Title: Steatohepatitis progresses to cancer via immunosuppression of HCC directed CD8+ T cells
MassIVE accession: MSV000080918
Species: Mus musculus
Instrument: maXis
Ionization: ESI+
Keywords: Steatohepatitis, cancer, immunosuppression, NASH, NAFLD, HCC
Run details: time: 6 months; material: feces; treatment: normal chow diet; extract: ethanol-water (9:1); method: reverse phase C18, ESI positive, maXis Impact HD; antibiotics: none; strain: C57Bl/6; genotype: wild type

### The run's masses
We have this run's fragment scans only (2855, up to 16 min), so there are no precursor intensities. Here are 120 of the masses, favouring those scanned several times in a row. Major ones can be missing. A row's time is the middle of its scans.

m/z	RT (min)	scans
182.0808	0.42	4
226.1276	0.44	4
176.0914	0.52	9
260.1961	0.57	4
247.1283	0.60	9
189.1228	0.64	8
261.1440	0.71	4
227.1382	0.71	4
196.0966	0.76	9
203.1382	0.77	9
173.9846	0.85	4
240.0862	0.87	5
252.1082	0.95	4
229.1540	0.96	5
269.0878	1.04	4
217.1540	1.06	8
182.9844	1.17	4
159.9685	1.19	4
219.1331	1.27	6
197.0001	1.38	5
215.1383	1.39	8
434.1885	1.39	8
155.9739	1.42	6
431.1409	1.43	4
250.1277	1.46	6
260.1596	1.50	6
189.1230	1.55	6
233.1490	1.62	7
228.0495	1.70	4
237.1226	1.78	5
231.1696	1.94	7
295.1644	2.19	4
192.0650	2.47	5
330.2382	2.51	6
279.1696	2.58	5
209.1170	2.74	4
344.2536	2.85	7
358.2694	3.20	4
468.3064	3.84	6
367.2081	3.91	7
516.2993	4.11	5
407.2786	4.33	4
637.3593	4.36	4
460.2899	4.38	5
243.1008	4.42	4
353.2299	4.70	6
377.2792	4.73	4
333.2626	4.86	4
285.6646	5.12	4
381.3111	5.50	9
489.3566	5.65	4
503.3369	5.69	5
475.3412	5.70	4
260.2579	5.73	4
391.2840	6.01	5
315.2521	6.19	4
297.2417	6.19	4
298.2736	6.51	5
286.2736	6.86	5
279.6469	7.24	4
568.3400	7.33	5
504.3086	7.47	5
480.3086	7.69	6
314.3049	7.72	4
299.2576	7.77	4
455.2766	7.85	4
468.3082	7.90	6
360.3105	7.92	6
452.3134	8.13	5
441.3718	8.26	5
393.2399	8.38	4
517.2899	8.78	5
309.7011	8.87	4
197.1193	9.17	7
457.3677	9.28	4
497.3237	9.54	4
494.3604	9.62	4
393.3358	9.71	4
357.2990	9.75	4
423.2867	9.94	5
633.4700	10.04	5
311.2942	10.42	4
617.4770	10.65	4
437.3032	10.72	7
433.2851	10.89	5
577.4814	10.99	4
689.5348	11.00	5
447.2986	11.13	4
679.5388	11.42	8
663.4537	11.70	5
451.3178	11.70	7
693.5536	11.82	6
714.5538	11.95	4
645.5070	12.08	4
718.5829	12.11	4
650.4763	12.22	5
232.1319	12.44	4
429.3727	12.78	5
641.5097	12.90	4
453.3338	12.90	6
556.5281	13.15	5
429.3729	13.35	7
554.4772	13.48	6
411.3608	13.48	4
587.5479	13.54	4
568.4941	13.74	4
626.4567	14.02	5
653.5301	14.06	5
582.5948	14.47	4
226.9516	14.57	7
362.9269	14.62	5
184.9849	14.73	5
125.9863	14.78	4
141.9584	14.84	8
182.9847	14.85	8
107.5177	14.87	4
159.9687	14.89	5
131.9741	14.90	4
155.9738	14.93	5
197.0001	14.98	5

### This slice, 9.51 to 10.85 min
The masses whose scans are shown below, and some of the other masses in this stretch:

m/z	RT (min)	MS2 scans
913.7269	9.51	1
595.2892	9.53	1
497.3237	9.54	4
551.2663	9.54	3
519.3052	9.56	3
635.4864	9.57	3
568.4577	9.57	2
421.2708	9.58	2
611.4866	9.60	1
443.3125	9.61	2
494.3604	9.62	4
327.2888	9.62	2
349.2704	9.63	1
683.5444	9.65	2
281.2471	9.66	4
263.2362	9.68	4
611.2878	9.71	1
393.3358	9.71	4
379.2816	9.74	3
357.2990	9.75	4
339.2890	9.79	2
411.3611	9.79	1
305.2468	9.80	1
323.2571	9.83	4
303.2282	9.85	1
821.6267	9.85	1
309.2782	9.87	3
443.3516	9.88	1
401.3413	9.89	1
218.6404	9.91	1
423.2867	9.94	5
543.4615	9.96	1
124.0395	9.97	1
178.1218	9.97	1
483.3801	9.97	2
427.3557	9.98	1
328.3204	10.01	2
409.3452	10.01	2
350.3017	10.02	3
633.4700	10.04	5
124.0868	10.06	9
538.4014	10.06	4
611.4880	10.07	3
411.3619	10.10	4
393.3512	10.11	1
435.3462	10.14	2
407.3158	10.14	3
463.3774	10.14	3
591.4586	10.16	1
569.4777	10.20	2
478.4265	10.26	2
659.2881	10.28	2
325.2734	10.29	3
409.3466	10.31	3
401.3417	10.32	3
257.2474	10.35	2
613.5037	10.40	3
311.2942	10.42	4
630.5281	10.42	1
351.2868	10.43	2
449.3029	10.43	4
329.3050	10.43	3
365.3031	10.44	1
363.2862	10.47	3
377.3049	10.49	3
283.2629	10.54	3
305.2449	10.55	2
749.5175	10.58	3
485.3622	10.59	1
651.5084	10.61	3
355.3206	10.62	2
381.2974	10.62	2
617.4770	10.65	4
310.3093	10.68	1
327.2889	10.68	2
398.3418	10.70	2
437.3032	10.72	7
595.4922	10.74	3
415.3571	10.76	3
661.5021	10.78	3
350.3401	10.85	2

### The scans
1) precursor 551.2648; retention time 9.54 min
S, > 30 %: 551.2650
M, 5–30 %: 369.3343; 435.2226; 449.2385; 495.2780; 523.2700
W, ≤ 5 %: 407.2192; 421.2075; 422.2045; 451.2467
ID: Precursor loses CO to 523.2700.

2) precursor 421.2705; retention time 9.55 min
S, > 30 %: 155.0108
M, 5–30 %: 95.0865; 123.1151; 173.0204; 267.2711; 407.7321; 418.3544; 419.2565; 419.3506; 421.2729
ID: Tentative composition C21H42O6P+. (p = 0.74).
Peak formulas, by exact mass:
- 95.0865 C7H11+
- 155.0108 C3H8O5P+
- 173.0204 C3H10O6P+
- 421.2729 C21H42O6P+ (precursor)

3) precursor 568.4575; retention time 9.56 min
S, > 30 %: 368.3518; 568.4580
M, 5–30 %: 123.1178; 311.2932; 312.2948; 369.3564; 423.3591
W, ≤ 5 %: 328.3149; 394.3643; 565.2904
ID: C33H62NO6+; most likely C33H61NO6 as [M+H]+. No structure assigned. A better scan would help confirm this. (p = 0.82).
Ranked candidates for C33H61NO6 [M+H]+:
- CCCCCCCCCCCCCCCCCC(=O)OCCN1C(C)(C)CC(OC(=O)CCC(=O)O)CC1(C)C (in silico): 0.18
- other: 0.82
Peak formulas, by exact mass:
- 311.2932 C20H39O2+
- 368.3518 C23H46NO2+
- 568.4580 C33H62NO6+ (precursor)

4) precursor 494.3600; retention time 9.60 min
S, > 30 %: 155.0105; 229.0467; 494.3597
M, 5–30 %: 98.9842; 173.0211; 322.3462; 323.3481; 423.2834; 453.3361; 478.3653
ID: Tentatively the lipid LPE O-20:1 (C25H52NO6P, [M+H]+). (p = 0.56).
Peak formulas, by exact mass:
- 98.9842 H4O4P+
- 155.0105 C3H8O5P+
- 173.0211 C3H10O6P+
- 322.3462 C22H44N+
- 453.3361 C23H50O6P+ (C2H3N lost)
- 494.3597 C25H53NO6P+ (precursor)

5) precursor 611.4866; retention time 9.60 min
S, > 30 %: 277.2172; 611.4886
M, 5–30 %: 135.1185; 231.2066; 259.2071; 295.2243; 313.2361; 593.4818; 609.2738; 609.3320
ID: Tentative composition C36H67O7+. A better scan would help confirm this.

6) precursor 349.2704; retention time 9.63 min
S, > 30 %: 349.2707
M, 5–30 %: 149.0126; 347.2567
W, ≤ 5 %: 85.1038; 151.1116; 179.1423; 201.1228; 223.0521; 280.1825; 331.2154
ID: Tentative composition C20H38NaO3+. This ion alone may not settle the call.

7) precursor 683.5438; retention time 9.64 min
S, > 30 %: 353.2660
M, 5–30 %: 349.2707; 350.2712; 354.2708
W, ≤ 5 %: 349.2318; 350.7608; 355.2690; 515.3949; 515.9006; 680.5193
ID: Tentative composition C38H76NaO8+. (p = 0.65).
Peak formulas, by exact mass:
- 349.2707 C20H38NaO3+
- 353.2660 C19H38NaO4+

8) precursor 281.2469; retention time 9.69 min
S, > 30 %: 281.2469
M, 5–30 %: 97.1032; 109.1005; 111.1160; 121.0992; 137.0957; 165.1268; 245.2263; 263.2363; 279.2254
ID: Ion formula C18H33O2+; adduct and structure open.

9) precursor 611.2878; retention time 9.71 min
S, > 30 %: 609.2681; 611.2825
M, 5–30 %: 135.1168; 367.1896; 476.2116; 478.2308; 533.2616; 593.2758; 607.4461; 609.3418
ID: Precursor loses H2O to 593.2758. Fragments with one fitting formula: 135.1168 C10H15+.

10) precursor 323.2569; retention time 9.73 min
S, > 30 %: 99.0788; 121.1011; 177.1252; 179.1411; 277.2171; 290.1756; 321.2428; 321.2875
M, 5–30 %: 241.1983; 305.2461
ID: Ion formula C20H35O3+; adduct and structure open. Some main peaks are unassigned, so the spectrum may be mixed.

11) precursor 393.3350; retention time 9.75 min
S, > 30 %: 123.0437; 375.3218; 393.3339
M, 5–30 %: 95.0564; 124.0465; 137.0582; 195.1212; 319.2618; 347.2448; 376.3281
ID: Ion formula C25H45O3+; adduct and structure open. A better scan would help confirm this.

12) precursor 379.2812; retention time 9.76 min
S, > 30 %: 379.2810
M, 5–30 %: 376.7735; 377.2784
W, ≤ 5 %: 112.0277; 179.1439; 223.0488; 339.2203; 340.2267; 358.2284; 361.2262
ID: Tentative composition C21H40NaO4+.

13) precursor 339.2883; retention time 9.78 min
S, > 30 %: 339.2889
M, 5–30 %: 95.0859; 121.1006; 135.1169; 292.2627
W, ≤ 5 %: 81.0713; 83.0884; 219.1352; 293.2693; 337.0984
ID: Ion formula C21H39O3+; adduct and structure open.

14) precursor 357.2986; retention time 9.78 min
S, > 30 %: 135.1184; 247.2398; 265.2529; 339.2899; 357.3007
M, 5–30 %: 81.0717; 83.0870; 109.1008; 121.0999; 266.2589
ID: Tentatively the lipid MG 18:1 (C21H40O4, [M+H]+). A better scan would help confirm this. (p = 0.54).
Peak formulas, by exact mass:
- 109.1008 C8H13+
- 265.2529 C18H33O+ (C3H8O3 lost)
- 339.2899 C21H39O3+ (H2O lost)
- 357.3007 C21H41O4+ (precursor)

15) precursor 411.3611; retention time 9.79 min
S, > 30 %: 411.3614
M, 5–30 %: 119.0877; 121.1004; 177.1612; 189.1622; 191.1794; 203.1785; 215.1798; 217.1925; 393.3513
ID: C29H47O+; most likely C29H46O as [M+H]+. No structure assigned. (p = 0.85).
Ranked candidates for C29H46O [M+H]+:
- CC1(C)CCC2CCC3(C)C(=CCC4C5(C)CCC(=O)C(C)(C)C5CCC43C)C2C1: 0.29
- CC1CCC2(C)CCC3(C)C(=CCC4C5(C)CCC(=O)C(C)C5CCC43C)C2C1C: 0.03
- other: 0.68
Peak formulas, by exact mass:
- 121.1004 C9H13+
- 191.1794 C14H23+
- 203.1785 C15H23+
- 215.1798 C16H23+
- 393.3513 C29H45+ (H2O lost)
- 411.3614 C29H47O+ (precursor)

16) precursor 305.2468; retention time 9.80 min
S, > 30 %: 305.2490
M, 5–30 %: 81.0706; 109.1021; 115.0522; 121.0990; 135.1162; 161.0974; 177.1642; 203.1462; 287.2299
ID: Ion formula C20H33O2+; adduct and structure open.

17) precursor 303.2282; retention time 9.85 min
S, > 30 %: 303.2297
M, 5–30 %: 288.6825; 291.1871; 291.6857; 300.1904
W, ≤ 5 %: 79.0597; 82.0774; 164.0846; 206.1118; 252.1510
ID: Ion formula C18H32NaO2+; adduct and structure open. This ion alone may not settle the call.

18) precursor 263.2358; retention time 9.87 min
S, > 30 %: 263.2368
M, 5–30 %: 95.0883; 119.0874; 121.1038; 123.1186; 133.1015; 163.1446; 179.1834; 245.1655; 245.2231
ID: Ion formula C18H31O+; adduct and structure open. May be an in-source fragment.

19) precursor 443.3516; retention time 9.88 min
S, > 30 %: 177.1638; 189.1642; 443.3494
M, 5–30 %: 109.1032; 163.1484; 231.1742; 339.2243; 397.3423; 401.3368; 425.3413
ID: Ion formula C29H47O3+; adduct and structure open.

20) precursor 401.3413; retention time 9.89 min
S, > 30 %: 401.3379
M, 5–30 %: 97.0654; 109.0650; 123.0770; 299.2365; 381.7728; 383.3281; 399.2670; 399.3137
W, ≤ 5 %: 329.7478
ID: Tentative formulas, best first: C27H45O2+, score 0.90. Assuming C27H45O2+: assigned ions: 383.3281 C27H43O+, 299.2365 C21H31O+, 109.0650 C7H9O+, 97.0654 C6H9O+.

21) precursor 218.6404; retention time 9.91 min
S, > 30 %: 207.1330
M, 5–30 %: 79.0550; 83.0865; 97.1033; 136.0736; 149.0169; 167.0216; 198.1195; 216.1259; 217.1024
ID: Unknown.

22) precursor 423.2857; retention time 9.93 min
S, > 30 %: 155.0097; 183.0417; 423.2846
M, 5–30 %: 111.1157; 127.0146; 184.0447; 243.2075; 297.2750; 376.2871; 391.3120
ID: Tentative composition C21H44O6P+. A better scan would help confirm this. (p = 0.77).
Peak formulas, by exact mass:
- 111.1157 C8H15+
- 127.0146 C2H8O4P+
- 155.0097 C3H8O5P+
- 183.0417 C5H12O5P+
- 423.2846 C21H44O6P+ (precursor)

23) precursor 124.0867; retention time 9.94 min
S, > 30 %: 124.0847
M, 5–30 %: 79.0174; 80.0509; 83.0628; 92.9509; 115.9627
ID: Tentative composition C6H10N3+.

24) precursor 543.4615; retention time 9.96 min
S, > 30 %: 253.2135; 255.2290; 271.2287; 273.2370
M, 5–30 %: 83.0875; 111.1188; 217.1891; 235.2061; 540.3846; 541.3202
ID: Tentative composition C32H63O6+. A better scan would help confirm this. Some main peaks are unassigned, so the spectrum may be mixed.

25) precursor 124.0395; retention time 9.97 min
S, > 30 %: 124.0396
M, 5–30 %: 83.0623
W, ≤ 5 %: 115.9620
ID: Ion formula C6H6NO2+; adduct and structure open. A better scan would help confirm this.

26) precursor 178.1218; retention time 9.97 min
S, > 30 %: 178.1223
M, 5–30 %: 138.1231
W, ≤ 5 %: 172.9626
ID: Tentative composition C11H16NO+. A better scan would help confirm this.

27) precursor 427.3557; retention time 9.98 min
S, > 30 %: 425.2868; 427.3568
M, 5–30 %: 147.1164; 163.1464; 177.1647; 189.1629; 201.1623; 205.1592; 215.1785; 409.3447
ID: Ion formula C29H47O2+; adduct and structure open.

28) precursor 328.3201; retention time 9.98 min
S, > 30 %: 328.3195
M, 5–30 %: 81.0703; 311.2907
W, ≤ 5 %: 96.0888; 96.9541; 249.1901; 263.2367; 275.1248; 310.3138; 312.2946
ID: Tentative composition C20H42NO2+.

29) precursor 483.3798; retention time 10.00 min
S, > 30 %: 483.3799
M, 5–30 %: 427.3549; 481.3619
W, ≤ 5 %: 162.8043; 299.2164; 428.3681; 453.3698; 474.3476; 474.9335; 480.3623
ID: Ion formula C30H52NaO3+; adduct and structure open. A better scan would help confirm this.

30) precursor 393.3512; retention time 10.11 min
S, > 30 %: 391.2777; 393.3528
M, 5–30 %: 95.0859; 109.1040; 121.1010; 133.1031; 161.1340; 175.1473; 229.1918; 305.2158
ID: Tentative composition C29H45+. This ion alone may not settle the call.

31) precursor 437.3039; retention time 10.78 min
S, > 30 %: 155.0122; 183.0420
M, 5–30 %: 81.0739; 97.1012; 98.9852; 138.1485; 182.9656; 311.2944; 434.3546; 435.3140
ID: Fragments with one fitting formula: 97.1012 C7H13+.

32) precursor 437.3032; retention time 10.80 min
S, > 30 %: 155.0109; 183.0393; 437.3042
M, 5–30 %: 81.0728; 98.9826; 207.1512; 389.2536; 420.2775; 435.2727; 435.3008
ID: Precursor loses NH3 to 420.2775.

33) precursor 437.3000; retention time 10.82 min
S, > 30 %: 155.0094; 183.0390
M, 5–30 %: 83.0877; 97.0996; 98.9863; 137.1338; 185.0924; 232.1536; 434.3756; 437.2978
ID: Unknown.

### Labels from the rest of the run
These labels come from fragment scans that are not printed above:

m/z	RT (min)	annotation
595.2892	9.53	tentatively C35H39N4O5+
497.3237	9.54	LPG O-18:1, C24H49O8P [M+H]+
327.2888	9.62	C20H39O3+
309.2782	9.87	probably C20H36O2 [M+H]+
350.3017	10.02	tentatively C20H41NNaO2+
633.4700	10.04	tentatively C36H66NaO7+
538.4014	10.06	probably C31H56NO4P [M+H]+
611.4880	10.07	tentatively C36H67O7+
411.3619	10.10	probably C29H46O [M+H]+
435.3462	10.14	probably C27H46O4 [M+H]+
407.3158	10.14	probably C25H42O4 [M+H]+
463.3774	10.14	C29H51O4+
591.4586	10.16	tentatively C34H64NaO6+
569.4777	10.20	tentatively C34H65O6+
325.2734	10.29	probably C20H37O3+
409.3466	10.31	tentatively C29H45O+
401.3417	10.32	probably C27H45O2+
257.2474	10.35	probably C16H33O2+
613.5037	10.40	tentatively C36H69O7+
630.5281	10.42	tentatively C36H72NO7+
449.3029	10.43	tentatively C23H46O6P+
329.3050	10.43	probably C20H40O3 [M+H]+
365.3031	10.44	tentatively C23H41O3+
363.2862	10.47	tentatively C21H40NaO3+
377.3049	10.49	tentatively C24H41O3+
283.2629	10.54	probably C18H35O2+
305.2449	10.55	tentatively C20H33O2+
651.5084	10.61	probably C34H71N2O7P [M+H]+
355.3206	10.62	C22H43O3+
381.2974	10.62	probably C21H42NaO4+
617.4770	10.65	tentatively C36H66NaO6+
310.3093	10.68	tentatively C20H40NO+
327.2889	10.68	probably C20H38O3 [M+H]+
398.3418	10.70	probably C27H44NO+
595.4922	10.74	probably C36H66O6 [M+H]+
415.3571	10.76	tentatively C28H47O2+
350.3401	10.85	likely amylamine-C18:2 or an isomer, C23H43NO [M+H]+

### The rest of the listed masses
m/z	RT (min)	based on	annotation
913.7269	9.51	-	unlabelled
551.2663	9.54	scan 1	unlabelled
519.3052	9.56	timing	probably [M+Na]+ of the molecule that gives 497.3237 (LPG O-18:1)
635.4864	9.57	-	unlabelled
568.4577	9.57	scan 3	probably C33H61NO6 [M+H]+
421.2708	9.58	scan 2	tentatively C21H42O6P+
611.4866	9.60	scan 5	tentatively C36H67O7+
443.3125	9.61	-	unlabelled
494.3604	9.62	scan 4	tentatively LPE O-20:1, C25H52NO6P [M+H]+
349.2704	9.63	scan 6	tentatively C20H38NaO3+
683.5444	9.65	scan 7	tentatively C38H76NaO8+
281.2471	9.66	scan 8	probably C18H33O2+
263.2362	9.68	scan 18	probably C18H31O+
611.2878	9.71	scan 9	unlabelled
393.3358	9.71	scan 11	probably C25H45O3+
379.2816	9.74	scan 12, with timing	probably [M+Na]+ of the molecule that gives 357.2990 (tentatively MG 18:1)
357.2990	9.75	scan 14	tentatively MG 18:1, C21H40O4 [M+H]+
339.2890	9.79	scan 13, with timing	probably [M+H-H2O]+ of the molecule that gives 357.2990 (tentatively MG 18:1)
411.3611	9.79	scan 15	probably C29H46O [M+H]+
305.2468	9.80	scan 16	probably C20H33O2+
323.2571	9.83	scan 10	probably C20H35O3+ (the spectrum may be mixed)
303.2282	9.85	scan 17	probably C18H32NaO2+
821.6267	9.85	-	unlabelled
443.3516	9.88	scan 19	probably C29H47O3+
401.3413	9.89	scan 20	unlabelled
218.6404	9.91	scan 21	unlabelled
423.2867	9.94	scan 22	tentatively C21H44O6P+
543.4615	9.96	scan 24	tentatively C32H63O6+ (the spectrum may be mixed)
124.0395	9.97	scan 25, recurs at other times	probably C6H6NO2+ (perhaps background, or a peak's tail)
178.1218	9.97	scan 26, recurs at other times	tentatively C11H16NO+ (perhaps background, or a peak's tail)
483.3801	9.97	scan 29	probably C30H52NaO3+
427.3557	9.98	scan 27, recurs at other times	probably C29H47O2+ (perhaps background, or a peak's tail)
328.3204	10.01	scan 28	tentatively C20H42NO2+
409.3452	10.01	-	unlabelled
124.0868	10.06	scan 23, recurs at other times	tentatively C6H10N3+ (perhaps background, or a peak's tail)
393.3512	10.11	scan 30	tentatively C29H45+
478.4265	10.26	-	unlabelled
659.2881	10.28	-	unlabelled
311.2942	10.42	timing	probably [M+H-H2O]+ of the molecule that gives 329.3050 (C20H40O3)
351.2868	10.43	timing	probably [M+Na]+ of the molecule that gives 329.3050 (C20H40O3)
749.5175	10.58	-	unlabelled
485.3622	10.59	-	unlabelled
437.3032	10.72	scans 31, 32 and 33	unlabelled
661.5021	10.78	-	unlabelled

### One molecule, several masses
- At 9.54 min, 2 masses probably come from one molecule, LPG O-18:1 (C24H49O8P): 497.3237 [M+H]+ and 519.3052 [M+Na]+.
- At 9.75 min, 3 masses probably come from one molecule, tentatively MG 18:1 (C21H40O4): 357.2990 [M+H]+, 379.2816 [M+Na]+ and 339.2890 [M+H-H2O]+.
- At 10.43 min, 3 masses probably come from one molecule, C20H40O3: 329.3050 [M+H]+, 351.2868 [M+Na]+ and 311.2942 [M+H-H2O]+.